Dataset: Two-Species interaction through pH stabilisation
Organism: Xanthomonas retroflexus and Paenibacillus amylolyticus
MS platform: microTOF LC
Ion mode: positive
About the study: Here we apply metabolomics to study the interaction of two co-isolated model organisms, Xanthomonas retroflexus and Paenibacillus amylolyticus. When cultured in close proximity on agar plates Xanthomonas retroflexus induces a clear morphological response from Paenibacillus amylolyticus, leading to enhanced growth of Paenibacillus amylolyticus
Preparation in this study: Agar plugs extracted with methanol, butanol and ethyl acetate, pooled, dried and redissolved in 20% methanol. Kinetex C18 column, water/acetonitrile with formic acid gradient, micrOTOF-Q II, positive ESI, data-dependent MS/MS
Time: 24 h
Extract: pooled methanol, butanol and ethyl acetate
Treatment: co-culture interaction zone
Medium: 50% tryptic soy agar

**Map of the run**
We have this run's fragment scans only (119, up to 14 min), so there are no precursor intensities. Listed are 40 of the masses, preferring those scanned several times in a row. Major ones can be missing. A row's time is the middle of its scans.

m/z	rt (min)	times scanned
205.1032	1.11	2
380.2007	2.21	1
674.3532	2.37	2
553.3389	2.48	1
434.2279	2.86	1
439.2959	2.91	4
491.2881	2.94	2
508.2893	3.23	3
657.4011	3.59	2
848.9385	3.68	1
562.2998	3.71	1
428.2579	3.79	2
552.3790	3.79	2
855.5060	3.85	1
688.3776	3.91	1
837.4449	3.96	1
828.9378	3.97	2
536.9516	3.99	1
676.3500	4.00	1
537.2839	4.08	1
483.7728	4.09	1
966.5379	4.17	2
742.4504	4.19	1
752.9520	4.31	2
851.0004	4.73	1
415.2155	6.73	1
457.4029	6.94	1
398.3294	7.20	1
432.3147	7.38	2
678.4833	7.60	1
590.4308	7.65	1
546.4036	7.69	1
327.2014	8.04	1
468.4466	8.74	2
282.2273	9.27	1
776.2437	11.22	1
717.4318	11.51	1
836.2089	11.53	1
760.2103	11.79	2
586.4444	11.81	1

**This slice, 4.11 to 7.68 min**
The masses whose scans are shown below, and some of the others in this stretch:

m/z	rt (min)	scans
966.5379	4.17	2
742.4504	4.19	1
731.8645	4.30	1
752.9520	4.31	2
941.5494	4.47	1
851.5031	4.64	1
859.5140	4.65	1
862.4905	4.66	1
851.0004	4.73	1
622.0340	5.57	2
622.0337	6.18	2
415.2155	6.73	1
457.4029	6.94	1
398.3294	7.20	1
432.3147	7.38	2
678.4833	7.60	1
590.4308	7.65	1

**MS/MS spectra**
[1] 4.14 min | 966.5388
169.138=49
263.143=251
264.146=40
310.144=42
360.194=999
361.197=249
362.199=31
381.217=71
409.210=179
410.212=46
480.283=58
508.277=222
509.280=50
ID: Ion formula probably C48H72N9O12+. This scan alone may not settle the call. Confidence 0.65.

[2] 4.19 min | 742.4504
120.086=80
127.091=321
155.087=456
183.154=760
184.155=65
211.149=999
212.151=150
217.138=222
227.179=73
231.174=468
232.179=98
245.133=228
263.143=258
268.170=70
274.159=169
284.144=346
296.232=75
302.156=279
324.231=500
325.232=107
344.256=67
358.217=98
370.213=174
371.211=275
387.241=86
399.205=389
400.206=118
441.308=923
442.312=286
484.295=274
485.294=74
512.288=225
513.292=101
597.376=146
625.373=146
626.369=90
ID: C38H60N7O8+; most likely C38H59N7O8 as [M+H]+. No structure assigned. This scan alone may not settle the call. Confidence 0.79.
Structure candidates for C38H59N7O8 [M+H]+, most likely first: CCC(C)C(NC(=O)C(NC(=O)C1CCCN1C(=O)C(Cc1ccccc1)NC(=O)C1CCCN1C(=O)CN)C(C)CC)C(=O)NC(C(=O)O)C(C)C 30%; CCC(C)C(NC(=O)C1CCCN1C(=O)C(Cc1ccccc1)NC(=O)C1CCCN1C(=O)CN)C(=O)NC(CC(C)C)C(=O)NC(C(=O)O)C(C)C 9%; none of these 61%
Peak assignments: 155.087 C12H11+; 211.149 C16H19+; 245.133 C19H17+; 268.170 C18H22NO+

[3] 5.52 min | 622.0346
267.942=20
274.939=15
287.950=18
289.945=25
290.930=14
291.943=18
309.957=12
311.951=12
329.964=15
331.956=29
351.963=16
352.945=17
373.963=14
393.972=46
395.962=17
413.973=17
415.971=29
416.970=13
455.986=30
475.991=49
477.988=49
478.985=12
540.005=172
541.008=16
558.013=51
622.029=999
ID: Reads as inorganic or metal-containing ion. This scan alone may not settle the call. Confidence 0.74.

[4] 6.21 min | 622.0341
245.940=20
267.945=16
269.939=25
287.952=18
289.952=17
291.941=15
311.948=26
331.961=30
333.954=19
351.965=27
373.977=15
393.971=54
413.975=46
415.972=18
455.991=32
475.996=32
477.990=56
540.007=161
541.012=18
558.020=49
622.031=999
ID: Reads as inorganic or metal-containing ion. This scan alone may not settle the call. Confidence 0.75.

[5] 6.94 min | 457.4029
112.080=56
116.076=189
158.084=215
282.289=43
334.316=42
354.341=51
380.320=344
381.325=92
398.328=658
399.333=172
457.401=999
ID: Ion formula probably C26H53N2O4+. This scan alone may not settle the call. Confidence 0.87.
Peak assignments: 354.341 C22H44NO2+; 380.320 C23H42NO3+; 398.328 C23H44NO4+; 457.401 C26H53N2O4+ precursor

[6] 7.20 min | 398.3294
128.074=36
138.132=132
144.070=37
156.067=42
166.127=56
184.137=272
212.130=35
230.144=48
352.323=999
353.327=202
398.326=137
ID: Ion formula probably C23H44NO4+. Confidence 0.75.
Peak assignments: 156.067 C7H10NO3+; 352.323 C22H42NO2+; 398.326 C23H44NO4+ precursor

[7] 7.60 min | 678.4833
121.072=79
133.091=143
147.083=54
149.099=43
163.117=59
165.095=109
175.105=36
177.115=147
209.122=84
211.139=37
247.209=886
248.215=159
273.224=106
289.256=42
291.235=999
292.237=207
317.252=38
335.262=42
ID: Ion formula probably C35H68NO11+. This scan alone may not settle the call. Confidence 0.72.
Structure candidates for C35H64O11 [M+NH4]+, most likely first: CCCCCCCCCc1ccc(OCCOCCOCCOCCOCCOCCOCCOCCOCCOCCO)cc1 17%; CCCCCCC(C)(C)c1ccc(OCCOCCOCCOCCOCCOCCOCCOCCOCCOCCO)cc1 10%; none of these 73%
Peak assignments: 247.209 C17H27O+; 273.224 C19H29O+; 289.256 C20H33O+; 291.235 C19H31O2+; 335.262 C21H35O3+

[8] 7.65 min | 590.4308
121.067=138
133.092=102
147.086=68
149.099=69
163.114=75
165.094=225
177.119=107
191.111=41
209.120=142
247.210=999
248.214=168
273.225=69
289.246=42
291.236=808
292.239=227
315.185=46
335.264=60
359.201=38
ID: [M+NH4]+ of C31H56O9; best candidate, uncertain: CCCCCCCCCc1ccc(OCCOCCOCCOCCOCCOCCOCCOCCO)cc1. Confidence 0.64.
Structure candidates for C31H56O9 [M+NH4]+, most likely first: CCCCCCCCCc1ccc(OCCOCCOCCOCCOCCOCCOCCOCCO)cc1 64%; CCCCC(CCCC)c1ccc(OCCOCCOCCOCCOCCOCCOCCOCCO)cc1 3%; none of these 33%
Peak assignments: 149.099 C10H13O+; 163.114 C11H15O+; 165.094 C10H13O2+; 209.120 C12H17O3+; 247.210 C17H27O+; 273.225 C19H29O+; 291.236 C19H31O2+

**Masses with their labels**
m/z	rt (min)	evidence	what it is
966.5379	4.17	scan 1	tentatively C48H72N9O12+
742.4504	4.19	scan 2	probably C38H59N7O8 [M+H]+
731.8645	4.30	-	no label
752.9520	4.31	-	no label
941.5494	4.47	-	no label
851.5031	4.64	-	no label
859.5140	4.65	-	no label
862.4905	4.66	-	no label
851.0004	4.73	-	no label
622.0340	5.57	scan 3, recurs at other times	probably an inorganic or metal-containing ion (perhaps background, or a peak's tail)
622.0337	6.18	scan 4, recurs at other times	probably an inorganic or metal-containing ion (perhaps background, or a peak's tail)
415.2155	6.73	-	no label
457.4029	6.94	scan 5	tentatively C26H53N2O4+
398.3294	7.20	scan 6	tentatively C23H44NO4+
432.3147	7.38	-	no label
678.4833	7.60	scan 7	tentatively C35H68NO11+
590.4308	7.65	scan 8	tentatively CCCCCCCCCc1ccc(OCCOCCOCCOCCOCCOCCOCCOCCO)cc1, C31H56O9 [M+NH4]+, usually a lab contaminant